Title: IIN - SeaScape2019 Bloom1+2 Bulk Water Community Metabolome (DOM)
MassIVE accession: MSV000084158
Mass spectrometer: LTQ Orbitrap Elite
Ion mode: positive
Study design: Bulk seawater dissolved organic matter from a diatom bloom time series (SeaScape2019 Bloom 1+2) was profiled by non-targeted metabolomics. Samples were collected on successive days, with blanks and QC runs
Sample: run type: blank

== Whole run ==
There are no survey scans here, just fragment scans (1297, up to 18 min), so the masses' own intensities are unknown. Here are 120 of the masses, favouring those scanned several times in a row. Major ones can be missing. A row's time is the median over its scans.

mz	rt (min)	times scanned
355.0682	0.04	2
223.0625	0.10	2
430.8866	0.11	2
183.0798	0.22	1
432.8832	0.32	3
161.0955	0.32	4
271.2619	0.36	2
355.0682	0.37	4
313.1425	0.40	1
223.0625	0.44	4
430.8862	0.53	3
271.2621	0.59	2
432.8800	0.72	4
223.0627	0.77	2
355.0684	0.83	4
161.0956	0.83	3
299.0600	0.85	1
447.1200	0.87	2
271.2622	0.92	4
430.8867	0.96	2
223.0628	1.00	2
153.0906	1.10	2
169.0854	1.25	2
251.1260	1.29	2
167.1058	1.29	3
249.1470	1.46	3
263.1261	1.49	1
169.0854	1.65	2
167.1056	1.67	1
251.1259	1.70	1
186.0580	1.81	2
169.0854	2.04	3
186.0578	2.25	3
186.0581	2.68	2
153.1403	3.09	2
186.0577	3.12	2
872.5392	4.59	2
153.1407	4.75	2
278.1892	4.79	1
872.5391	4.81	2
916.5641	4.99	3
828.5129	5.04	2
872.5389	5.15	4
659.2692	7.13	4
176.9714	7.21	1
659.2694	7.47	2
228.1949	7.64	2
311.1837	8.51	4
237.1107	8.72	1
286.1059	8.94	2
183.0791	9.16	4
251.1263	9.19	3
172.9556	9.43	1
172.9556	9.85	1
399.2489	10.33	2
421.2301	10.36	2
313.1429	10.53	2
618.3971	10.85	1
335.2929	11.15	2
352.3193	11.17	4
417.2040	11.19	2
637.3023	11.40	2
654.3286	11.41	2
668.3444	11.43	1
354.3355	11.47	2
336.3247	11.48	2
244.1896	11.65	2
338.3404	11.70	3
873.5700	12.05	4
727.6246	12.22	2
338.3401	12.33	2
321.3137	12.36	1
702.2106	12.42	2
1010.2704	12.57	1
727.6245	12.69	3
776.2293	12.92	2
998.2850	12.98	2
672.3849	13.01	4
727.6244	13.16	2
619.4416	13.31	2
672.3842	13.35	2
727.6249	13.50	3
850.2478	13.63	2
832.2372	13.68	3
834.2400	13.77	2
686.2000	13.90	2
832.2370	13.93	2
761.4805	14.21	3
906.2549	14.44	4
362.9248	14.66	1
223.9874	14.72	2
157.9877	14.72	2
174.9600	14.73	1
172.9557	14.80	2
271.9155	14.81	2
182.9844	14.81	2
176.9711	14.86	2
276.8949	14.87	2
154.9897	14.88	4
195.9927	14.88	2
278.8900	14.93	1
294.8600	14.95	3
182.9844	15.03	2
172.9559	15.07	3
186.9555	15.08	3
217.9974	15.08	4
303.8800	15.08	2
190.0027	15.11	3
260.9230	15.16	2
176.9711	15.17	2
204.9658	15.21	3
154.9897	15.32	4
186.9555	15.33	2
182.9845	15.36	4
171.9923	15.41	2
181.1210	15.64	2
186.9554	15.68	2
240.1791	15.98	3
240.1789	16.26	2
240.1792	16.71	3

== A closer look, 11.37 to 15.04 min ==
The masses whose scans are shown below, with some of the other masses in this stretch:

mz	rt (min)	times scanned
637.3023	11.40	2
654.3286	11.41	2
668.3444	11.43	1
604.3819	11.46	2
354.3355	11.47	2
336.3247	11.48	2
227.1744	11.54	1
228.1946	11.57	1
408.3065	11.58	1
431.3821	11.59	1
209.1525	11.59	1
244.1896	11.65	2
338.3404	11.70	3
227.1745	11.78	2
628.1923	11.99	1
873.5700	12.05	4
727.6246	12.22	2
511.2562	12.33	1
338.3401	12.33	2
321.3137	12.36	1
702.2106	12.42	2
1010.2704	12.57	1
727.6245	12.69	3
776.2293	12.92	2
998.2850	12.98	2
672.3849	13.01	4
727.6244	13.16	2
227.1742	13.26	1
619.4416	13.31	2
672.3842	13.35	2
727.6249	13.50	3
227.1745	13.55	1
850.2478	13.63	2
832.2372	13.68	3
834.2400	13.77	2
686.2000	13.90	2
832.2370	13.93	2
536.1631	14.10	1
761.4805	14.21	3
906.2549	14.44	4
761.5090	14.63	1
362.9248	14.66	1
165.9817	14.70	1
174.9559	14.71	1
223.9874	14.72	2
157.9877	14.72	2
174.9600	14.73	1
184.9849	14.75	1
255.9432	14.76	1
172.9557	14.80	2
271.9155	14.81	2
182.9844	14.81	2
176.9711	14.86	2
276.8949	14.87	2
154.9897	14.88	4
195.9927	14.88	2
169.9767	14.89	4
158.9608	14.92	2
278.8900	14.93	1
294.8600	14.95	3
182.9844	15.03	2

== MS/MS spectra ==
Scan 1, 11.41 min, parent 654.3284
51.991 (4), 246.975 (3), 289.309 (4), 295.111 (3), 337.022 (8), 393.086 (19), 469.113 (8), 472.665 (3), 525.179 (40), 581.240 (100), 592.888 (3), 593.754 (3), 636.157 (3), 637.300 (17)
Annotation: [M+NH4]+ of C33H50O8P2; best candidate, uncertain: CC(C)(C)c1ccc(OP2(=O)OCC3(CO2)COP(=O)(Oc2ccc(C(C)(C)C)cc2C(C)(C)C)OC3)c(C(C)(C)C)c1.
Peaks: m/z 337.022 C11H15O8P2+ | m/z 393.086 C15H23O8P2+ | m/z 469.113 C21H27O8P2+ | m/z 525.179 C25H35O8P2+ | m/z 581.240 C29H43O8P2+ (C4H11N lost) | m/z 637.300 C33H51O8P2+ (NH3 lost)
Chance of each structure for C33H50O8P2 [M+NH4]+: 0.63 CC(C)(C)c1ccc(OP2(=O)OCC3(CO2)COP(=O)(Oc2ccc(C(C)(C)C)cc2C(C)(C)C)OC3)c(C(C)(C)C)c1 | 0.37 something else

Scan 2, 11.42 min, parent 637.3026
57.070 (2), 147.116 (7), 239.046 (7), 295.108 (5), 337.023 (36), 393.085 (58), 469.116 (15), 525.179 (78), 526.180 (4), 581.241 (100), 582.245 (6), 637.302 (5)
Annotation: Elutes with scan 1, and the two masses fit one molecule, C33H50O8P2, as [M+NH4]+ there and [M+H]+ here. So this ion is probably C33H51O8P2+.
Peaks: m/z 147.116 C11H15+ | m/z 239.046 C11H12O4P+ | m/z 295.108 C15H20O4P+ | m/z 393.085 C15H23O8P2+ | m/z 469.116 C21H27O8P2+ | m/z 525.179 C25H35O8P2+ | m/z 581.241 C29H43O8P2+ (C4H8 lost) | m/z 637.302 C33H51O8P2+ precursor

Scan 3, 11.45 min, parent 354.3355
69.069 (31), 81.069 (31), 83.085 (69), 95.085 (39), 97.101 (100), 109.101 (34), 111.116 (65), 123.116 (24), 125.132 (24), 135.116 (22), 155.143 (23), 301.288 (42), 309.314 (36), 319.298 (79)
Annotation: Composition C22H44NO2+; not identified further.
Peaks: m/z 69.069 C5H9+ | m/z 81.069 C6H9+ | m/z 83.085 C6H11+ | m/z 95.085 C7H11+ | m/z 97.101 C7H13+ | m/z 109.101 C8H13+ | m/z 111.116 C8H15+ | m/z 123.116 C9H15+ | m/z 125.132 C9H17+ | m/z 135.116 C10H15+ | m/z 155.143 C10H19O+ | m/z 301.288 C22H37+ (2 H2O + NH3 lost) | m/z 309.314 C21H41O+ (CH3NO lost) | m/z 319.298 C22H39O+ (H2O + NH3 lost)

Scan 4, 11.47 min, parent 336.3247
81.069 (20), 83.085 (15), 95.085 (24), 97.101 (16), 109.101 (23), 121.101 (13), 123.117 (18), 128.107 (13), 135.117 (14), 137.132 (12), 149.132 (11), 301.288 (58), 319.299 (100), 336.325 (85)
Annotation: Composition C22H42NO+; not identified further.
Peaks: m/z 81.069 C6H9+ | m/z 83.085 C6H11+ | m/z 95.085 C7H11+ | m/z 97.101 C7H13+ | m/z 109.101 C8H13+ | m/z 121.101 C9H13+ | m/z 123.117 C9H15+ | m/z 128.107 C7H14NO+ | m/z 135.117 C10H15+ | m/z 137.132 C10H17+ | m/z 149.132 C11H17+ | m/z 301.288 C22H37+ (H2O + NH3 lost) | m/z 319.299 C22H39O+ (NH3 lost) | m/z 336.325 C22H42NO+ precursor

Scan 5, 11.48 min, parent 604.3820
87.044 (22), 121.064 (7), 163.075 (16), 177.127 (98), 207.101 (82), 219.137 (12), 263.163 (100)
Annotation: Likely Cc1cc(CCC(=O)OCCOCCOCCOC(=O)CCc2cc(C)c(O)c(C(C)(C)C)c2)cc(C(C)(C)C)c1O (C34H50O8, [M+NH4]+). Class: Benzene and substituted derivatives.
Peaks: m/z 87.044 C4H7O2+ | m/z 121.064 C8H9O+ | m/z 163.075 C10H11O2+ | m/z 177.127 C12H17O+ | m/z 207.101 C12H15O3+ | m/z 219.137 C14H19O2+ | m/z 263.163 C16H23O3+
Chance of each structure for C34H50O8 [M+NH4]+: 0.85 Cc1cc(CCC(=O)OCCOCCOCCOC(=O)CCc2cc(C)c(O)c(C(C)(C)C)c2)cc(C(C)(C)C)c1O | 0.15 something else

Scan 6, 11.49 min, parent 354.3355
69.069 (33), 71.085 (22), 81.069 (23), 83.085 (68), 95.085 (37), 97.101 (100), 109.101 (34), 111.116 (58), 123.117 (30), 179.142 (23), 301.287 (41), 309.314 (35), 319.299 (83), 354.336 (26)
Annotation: Composition C22H44NO2+; not identified further.
Peaks: m/z 69.069 C5H9+ | m/z 71.085 C5H11+ | m/z 81.069 C6H9+ | m/z 83.085 C6H11+ | m/z 95.085 C7H11+ | m/z 97.101 C7H13+ | m/z 109.101 C8H13+ | m/z 111.116 C8H15+ | m/z 123.117 C9H15+ | m/z 179.142 C12H19O+ | m/z 301.287 C22H37+ (2 H2O + NH3 lost) | m/z 309.314 C21H41O+ (CH3NO lost) | m/z 319.299 C22H39O+ (H2O + NH3 lost) | m/z 354.336 C22H44NO2+ precursor

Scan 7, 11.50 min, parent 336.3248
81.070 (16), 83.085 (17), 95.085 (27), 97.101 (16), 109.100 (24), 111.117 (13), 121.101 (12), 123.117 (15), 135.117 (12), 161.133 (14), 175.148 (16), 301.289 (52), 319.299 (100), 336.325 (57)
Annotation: Composition C22H42NO+; not identified further.
Peaks: m/z 81.070 C6H9+ | m/z 83.085 C6H11+ | m/z 95.085 C7H11+ | m/z 97.101 C7H13+ | m/z 109.100 C8H13+ | m/z 111.117 C8H15+ | m/z 121.101 C9H13+ | m/z 123.117 C9H15+ | m/z 135.117 C10H15+ | m/z 161.133 C12H17+ | m/z 175.148 C13H19+ | m/z 301.289 C22H37+ (H2O + NH3 lost) | m/z 319.299 C22H39O+ (NH3 lost) | m/z 336.325 C22H42NO+ precursor

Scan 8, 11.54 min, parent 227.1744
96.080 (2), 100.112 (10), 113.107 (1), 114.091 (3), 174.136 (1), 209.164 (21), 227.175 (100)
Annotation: C12H23N2O2+; most likely C12H22N2O2 as [M+H]+. No structure assigned.
Peaks: m/z 96.080 C6H10N+ | m/z 100.112 C6H14N+ | m/z 114.091 C6H12NO+ | m/z 209.164 C12H21N2O+ (H2O lost) | m/z 227.175 C12H23N2O2+ precursor
Chance of each structure for C12H22N2O2 [M+H]+: 0.41 1,8-diazacyclotetradeca-7,14-diene-7,14-diol, OC1=NCCCCCC(O)=NCCCCC1 | 0.11 1,8-diazacyclotetradecane-2,7-dione, O=C1CCCCC(=O)NCCCCCCN1 | 0.06 6-(3,4,5,6-tetrahydro-2H-azepin-7-ylamino)hexanoic acid, O=C(O)CCCCCNC1=NCCCCC1 | 0.42 something else

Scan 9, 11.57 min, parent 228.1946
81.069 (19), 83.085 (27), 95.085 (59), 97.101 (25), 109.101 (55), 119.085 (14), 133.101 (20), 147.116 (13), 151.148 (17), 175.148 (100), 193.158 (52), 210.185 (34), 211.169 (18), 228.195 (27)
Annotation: Composition C13H26NO2+; not identified further. Class: Fatty Acyls.
Peaks: m/z 81.069 C6H9+ | m/z 83.085 C6H11+ | m/z 95.085 C7H11+ | m/z 97.101 C7H13+ | m/z 109.101 C8H13+ | m/z 119.085 C9H11+ | m/z 133.101 C10H13+ | m/z 147.116 C11H15+ | m/z 151.148 C11H19+ (C2H7NO2 lost) | m/z 175.148 C13H19+ (2 H2O + NH3 lost) | m/z 193.158 C13H21O+ (H2O + NH3 lost) | m/z 210.185 C13H24NO+ (H2O lost) | m/z 211.169 C13H23O2+ (NH3 lost) | m/z 228.195 C13H26NO2+ precursor

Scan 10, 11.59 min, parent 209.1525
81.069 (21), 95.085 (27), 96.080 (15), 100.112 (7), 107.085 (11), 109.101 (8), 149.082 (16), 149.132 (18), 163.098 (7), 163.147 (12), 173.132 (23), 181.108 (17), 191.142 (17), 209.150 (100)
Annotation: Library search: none. Formula: undetermined. Losses from the precursor: H2O to 191.142, 2 H2O to 173.132, CH2O2 to 163.147, C2H4O2 to 149.132. Fragments with one fitting formula: 163.147 C12H19+, 149.132 C11H17+, 109.101 C8H13+, 107.085 C8H11+, 100.112 C6H14N+, 95.085 C7H11+, 81.069 C6H9+.

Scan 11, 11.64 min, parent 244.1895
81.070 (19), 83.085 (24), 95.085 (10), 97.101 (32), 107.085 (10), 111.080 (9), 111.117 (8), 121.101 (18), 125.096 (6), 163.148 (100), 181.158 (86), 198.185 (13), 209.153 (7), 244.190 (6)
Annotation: Composition C13H26NO3+; not identified further.
Peaks: m/z 81.070 C6H9+ | m/z 83.085 C6H11+ | m/z 95.085 C7H11+ | m/z 97.101 C7H13+ | m/z 107.085 C8H11+ | m/z 111.080 C7H11O+ | m/z 111.117 C8H15+ | m/z 121.101 C9H13+ | m/z 125.096 C8H13O+ | m/z 163.148 C12H19+ | m/z 181.158 C12H21O+ (CH5NO2 lost) | m/z 198.185 C12H24NO+ (CH2O2 lost) | m/z 209.153 C13H21O2+ (H2O + NH3 lost) | m/z 244.190 C13H26NO3+ precursor

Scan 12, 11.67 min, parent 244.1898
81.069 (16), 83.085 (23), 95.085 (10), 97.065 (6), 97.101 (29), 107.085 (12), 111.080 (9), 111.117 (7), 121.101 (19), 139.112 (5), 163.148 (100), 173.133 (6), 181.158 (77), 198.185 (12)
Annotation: Composition C13H26NO3+; not identified further.
Peaks: m/z 81.069 C6H9+ | m/z 83.085 C6H11+ | m/z 95.085 C7H11+ | m/z 97.065 C6H9O+ | m/z 97.101 C7H13+ | m/z 107.085 C8H11+ | m/z 111.080 C7H11O+ | m/z 111.117 C8H15+ | m/z 121.101 C9H13+ | m/z 139.112 C9H15O+ | m/z 163.148 C12H19+ | m/z 173.133 C13H17+ | m/z 181.158 C12H21O+ (CH5NO2 lost) | m/z 198.185 C12H24NO+ (CH2O2 lost)

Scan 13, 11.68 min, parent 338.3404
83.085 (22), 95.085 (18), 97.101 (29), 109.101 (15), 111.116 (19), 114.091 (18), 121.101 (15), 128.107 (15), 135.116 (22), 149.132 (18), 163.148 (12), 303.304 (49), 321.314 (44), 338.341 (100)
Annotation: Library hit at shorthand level: FA 22:1 amide | C22H43NO | [M+H]+. (fatty acid amide).
Peaks: m/z 83.085 C6H11+ | m/z 95.085 C7H11+ | m/z 97.101 C7H13+ | m/z 109.101 C8H13+ | m/z 111.116 C8H15+ | m/z 114.091 C6H12NO+ | m/z 121.101 C9H13+ | m/z 128.107 C7H14NO+ | m/z 135.116 C10H15+ | m/z 149.132 C11H17+ | m/z 163.148 C12H19+ | m/z 303.304 C22H39+ (H2O + NH3 lost) | m/z 321.314 C22H41O+ (NH3 lost) | m/z 338.341 C22H44NO+ precursor

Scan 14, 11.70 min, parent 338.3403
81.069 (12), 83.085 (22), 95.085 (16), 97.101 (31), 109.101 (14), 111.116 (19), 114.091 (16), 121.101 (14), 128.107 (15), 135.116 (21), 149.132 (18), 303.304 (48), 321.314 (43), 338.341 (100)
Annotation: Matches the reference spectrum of FA 22:1 amide: C22H43NO, ion [M+H]+.
Peaks: m/z 81.069 C6H9+ | m/z 83.085 C6H11+ | m/z 95.085 C7H11+ | m/z 97.101 C7H13+ | m/z 109.101 C8H13+ | m/z 111.116 C8H15+ | m/z 114.091 C6H12NO+ | m/z 121.101 C9H13+ | m/z 128.107 C7H14NO+ | m/z 135.116 C10H15+ | m/z 149.132 C11H17+ | m/z 303.304 C22H39+ (H2O + NH3 lost) | m/z 321.314 C22H41O+ (NH3 lost) | m/z 338.341 C22H44NO+ precursor

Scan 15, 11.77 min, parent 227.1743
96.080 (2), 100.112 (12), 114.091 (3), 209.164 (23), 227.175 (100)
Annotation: C12H23N2O2+; most likely C12H22N2O2 as [M+H]+. No structure assigned.
Peaks: m/z 96.080 C6H10N+ | m/z 100.112 C6H14N+ | m/z 114.091 C6H12NO+ | m/z 209.164 C12H21N2O+ (H2O lost) | m/z 227.175 C12H23N2O2+ precursor
Chance of each structure for C12H22N2O2 [M+H]+: 0.41 1,8-diazacyclotetradeca-7,14-diene-7,14-diol, OC1=NCCCCCC(O)=NCCCCC1 | 0.11 1,8-diazacyclotetradecane-2,7-dione, O=C1CCCCC(=O)NCCCCCCN1 | 0.06 6-(3,4,5,6-tetrahydro-2H-azepin-7-ylamino)hexanoic acid, O=C(O)CCCCCNC1=NCCCCC1 | 0.42 something else

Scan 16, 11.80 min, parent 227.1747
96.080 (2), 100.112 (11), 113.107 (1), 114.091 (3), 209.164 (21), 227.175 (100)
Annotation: Composition C12H23N2O2+; not identified further.
Peaks: m/z 96.080 C6H10N+ | m/z 100.112 C6H14N+ | m/z 114.091 C6H12NO+ | m/z 209.164 C12H21N2O+ (H2O lost) | m/z 227.175 C12H23N2O2+ precursor

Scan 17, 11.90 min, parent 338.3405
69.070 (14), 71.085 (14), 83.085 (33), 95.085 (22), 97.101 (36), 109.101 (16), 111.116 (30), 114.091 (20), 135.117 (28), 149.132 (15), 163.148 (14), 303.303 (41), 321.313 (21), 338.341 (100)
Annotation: C22H44NO+; most likely C22H43NO as [M+H]+. No structure assigned. Class: Fatty Acyls.
Peaks: m/z 69.070 C5H9+ | m/z 71.085 C5H11+ | m/z 83.085 C6H11+ | m/z 95.085 C7H11+ | m/z 97.101 C7H13+ | m/z 109.101 C8H13+ | m/z 111.116 C8H15+ | m/z 114.091 C6H12NO+ | m/z 135.117 C10H15+ | m/z 149.132 C11H17+ | m/z 163.148 C12H19+ | m/z 303.303 C22H39+ (H2O + NH3 lost) | m/z 321.313 C22H41O+ (NH3 lost) | m/z 338.341 C22H44NO+ precursor

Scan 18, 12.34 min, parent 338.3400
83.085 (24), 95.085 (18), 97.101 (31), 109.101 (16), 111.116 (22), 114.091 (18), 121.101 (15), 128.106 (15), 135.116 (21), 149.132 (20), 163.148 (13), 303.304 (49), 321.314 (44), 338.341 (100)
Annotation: [M+H]+ of FA 22:1 amide, C22H43NO; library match, given at the level the spectrum supports.
Peaks: m/z 83.085 C6H11+ | m/z 95.085 C7H11+ | m/z 97.101 C7H13+ | m/z 109.101 C8H13+ | m/z 111.116 C8H15+ | m/z 114.091 C6H12NO+ | m/z 121.101 C9H13+ | m/z 128.106 C7H14NO+ | m/z 135.116 C10H15+ | m/z 149.132 C11H17+ | m/z 163.148 C12H19+ | m/z 303.304 C22H39+ (H2O + NH3 lost) | m/z 321.314 C22H41O+ (NH3 lost) | m/z 338.341 C22H44NO+ precursor

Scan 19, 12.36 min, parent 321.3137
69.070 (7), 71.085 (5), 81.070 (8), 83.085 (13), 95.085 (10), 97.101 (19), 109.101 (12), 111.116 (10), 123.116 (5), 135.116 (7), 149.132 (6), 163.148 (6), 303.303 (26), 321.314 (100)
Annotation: Comes out with scan 18, and the two masses fit one molecule, C22H43NO, as [M+H]+ there and [M+H-NH3]+ here. The ion is then C22H41O+.
Peaks: m/z 69.070 C5H9+ | m/z 71.085 C5H11+ | m/z 81.070 C6H9+ | m/z 83.085 C6H11+ | m/z 95.085 C7H11+ | m/z 97.101 C7H13+ | m/z 109.101 C8H13+ | m/z 111.116 C8H15+ | m/z 123.116 C9H15+ | m/z 135.116 C10H15+ | m/z 149.132 C11H17+ | m/z 163.148 C12H19+ | m/z 303.303 C22H39+ (H2O lost) | m/z 321.314 C22H41O+ precursor

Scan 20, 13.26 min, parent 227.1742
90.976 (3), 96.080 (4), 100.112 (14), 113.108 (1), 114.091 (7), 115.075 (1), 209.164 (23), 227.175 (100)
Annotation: C12H23N2O2+; most likely C12H22N2O2 as [M+H]+. No structure assigned.
Peaks: m/z 96.080 C6H10N+ | m/z 100.112 C6H14N+ | m/z 114.091 C6H12NO+ | m/z 209.164 C12H21N2O+ (H2O lost) | m/z 227.175 C12H23N2O2+ precursor
Chance of each structure for C12H22N2O2 [M+H]+: 0.41 1,8-diazacyclotetradeca-7,14-diene-7,14-diol, OC1=NCCCCCC(O)=NCCCCC1 | 0.11 1,8-diazacyclotetradecane-2,7-dione, O=C1CCCCC(=O)NCCCCCCN1 | 0.06 6-(3,4,5,6-tetrahydro-2H-azepin-7-ylamino)hexanoic acid, O=C(O)CCCCCNC1=NCCCCC1 | 0.42 something else

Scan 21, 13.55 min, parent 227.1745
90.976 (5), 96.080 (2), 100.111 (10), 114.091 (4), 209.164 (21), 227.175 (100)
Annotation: C12H23N2O2+; most likely C12H22N2O2 as [M+H]+. No structure assigned.
Peaks: m/z 96.080 C6H10N+ | m/z 100.111 C6H14N+ | m/z 114.091 C6H12NO+ | m/z 209.164 C12H21N2O+ (H2O lost) | m/z 227.175 C12H23N2O2+ precursor
Chance of each structure for C12H22N2O2 [M+H]+: 0.41 1,8-diazacyclotetradeca-7,14-diene-7,14-diol, OC1=NCCCCCC(O)=NCCCCC1 | 0.11 1,8-diazacyclotetradecane-2,7-dione, O=C1CCCCC(=O)NCCCCCCN1 | 0.06 6-(3,4,5,6-tetrahydro-2H-azepin-7-ylamino)hexanoic acid, O=C(O)CCCCCNC1=NCCCCC1 | 0.42 something else

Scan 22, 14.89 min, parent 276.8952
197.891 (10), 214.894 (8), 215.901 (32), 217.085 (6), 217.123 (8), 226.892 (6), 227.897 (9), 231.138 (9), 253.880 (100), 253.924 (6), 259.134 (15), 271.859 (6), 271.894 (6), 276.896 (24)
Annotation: Reads as inorganic or metal-containing ion.

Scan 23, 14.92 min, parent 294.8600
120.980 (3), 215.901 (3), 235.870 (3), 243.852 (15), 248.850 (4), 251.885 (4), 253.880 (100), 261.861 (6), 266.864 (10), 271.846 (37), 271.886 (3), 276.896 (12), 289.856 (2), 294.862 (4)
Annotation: Reads as inorganic or metal-containing ion.

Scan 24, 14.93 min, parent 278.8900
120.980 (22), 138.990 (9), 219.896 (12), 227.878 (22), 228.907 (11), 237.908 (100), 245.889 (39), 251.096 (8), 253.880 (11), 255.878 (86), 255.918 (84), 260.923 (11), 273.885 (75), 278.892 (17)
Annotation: Reads as inorganic or metal-containing ion.

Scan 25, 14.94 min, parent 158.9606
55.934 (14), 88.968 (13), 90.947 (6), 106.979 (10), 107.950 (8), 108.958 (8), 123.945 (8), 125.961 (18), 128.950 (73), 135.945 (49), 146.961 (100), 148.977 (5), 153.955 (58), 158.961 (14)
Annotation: Reads as inorganic or metal-containing ion.

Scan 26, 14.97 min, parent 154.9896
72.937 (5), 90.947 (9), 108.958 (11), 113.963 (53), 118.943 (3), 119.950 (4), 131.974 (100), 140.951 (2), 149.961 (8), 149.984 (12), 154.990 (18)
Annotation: Reads as inorganic or metal-containing ion.

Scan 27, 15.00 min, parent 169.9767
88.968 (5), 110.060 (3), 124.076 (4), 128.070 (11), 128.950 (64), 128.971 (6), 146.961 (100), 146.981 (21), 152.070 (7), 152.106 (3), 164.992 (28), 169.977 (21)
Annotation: Reads as inorganic or metal-containing ion.

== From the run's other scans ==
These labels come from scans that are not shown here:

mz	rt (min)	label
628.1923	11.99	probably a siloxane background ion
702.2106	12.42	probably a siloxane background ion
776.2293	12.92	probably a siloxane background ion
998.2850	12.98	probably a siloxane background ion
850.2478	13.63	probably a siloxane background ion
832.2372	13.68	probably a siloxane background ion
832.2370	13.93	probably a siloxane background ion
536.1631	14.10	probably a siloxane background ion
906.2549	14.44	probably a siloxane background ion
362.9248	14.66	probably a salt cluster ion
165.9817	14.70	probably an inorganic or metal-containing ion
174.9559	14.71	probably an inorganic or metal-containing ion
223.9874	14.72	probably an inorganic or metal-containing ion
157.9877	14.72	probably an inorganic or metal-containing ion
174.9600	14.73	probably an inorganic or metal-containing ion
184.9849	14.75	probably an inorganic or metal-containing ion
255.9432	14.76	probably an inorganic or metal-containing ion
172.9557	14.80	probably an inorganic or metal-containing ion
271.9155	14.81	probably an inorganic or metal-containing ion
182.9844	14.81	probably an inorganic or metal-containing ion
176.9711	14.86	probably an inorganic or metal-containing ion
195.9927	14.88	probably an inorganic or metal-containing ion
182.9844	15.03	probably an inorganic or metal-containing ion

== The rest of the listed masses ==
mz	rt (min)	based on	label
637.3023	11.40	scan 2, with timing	probably [M+H]+ of the molecule that gives 654.3286 (C33H50O8P2), usually a lab contaminant
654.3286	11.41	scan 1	tentatively CC(C)(C)c1ccc(OP2(=O)OCC3(CO2)COP(=O)(Oc2ccc(C(C)(C)C)cc2C(C)(C)C)OC3)c(C(C)(C)C)c1, C33H50O8P2 [M+NH4]+, usually a lab contaminant
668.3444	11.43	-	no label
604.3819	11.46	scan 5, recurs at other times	likely Cc1cc(CCC(=O)OCCOCCOCCOC(=O)CCc2cc(C)c(O)c(C(C)(C)C)c2)cc(C(C)(C)C)c1O, C34H50O8 [M+NH4]+, usually a lab contaminant (perhaps background, or a peak's tail)
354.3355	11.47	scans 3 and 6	C22H44NO2+
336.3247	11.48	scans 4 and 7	C22H42NO+
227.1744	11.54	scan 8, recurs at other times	probably C12H22N2O2 [M+H]+ (perhaps background, or a peak's tail)
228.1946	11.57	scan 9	C13H26NO2+
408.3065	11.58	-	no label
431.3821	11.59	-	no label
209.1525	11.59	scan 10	no label
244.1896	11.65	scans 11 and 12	C13H26NO3+
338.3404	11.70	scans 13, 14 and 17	putatively FA 22:1 amide, C22H43NO [M+H]+, usually a lab contaminant
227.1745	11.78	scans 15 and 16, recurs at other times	probably C12H22N2O2 [M+H]+ (perhaps background, or a peak's tail)
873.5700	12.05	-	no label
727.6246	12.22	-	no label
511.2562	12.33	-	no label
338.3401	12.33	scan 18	putatively FA 22:1 amide, C22H43NO [M+H]+, usually a lab contaminant
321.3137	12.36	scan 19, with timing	probably [M+H-NH3]+ of the molecule that gives 338.3401 (putatively FA 22:1 amide), usually a lab contaminant
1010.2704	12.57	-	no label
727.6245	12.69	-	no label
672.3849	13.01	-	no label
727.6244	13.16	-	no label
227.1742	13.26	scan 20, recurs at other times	probably C12H22N2O2 [M+H]+ (perhaps background, or a peak's tail)
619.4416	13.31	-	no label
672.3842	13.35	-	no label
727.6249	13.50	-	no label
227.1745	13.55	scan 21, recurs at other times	probably C12H22N2O2 [M+H]+ (perhaps background, or a peak's tail)
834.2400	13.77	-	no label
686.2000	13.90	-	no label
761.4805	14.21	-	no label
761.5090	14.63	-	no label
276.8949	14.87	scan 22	probably an inorganic or metal-containing ion
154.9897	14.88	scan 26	probably an inorganic or metal-containing ion
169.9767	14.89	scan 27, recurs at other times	probably an inorganic or metal-containing ion (perhaps background, or a peak's tail)
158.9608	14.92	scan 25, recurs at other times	probably an inorganic or metal-containing ion (perhaps background, or a peak's tail)
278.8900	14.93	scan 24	probably an inorganic or metal-containing ion
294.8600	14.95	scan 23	probably an inorganic or metal-containing ion

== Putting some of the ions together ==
- At 11.41 min, 2 masses probably come from one molecule, tentatively CC(C)(C)c1ccc(OP2(=O)OCC3(CO2)COP(=O)(Oc2ccc(C(C)(C)C)cc2C(C)(C)C)OC3)c(C(C)(C)C)c1 (C33H50O8P2), usually a lab contaminant: 654.3286 [M+NH4]+ and 637.3023 [M+H]+.
- At 12.33 min, 2 masses probably come from one molecule, putatively FA 22:1 amide (C22H43NO), usually a lab contaminant: 338.3401 [M+H]+ and 321.3137 [M+H-NH3]+.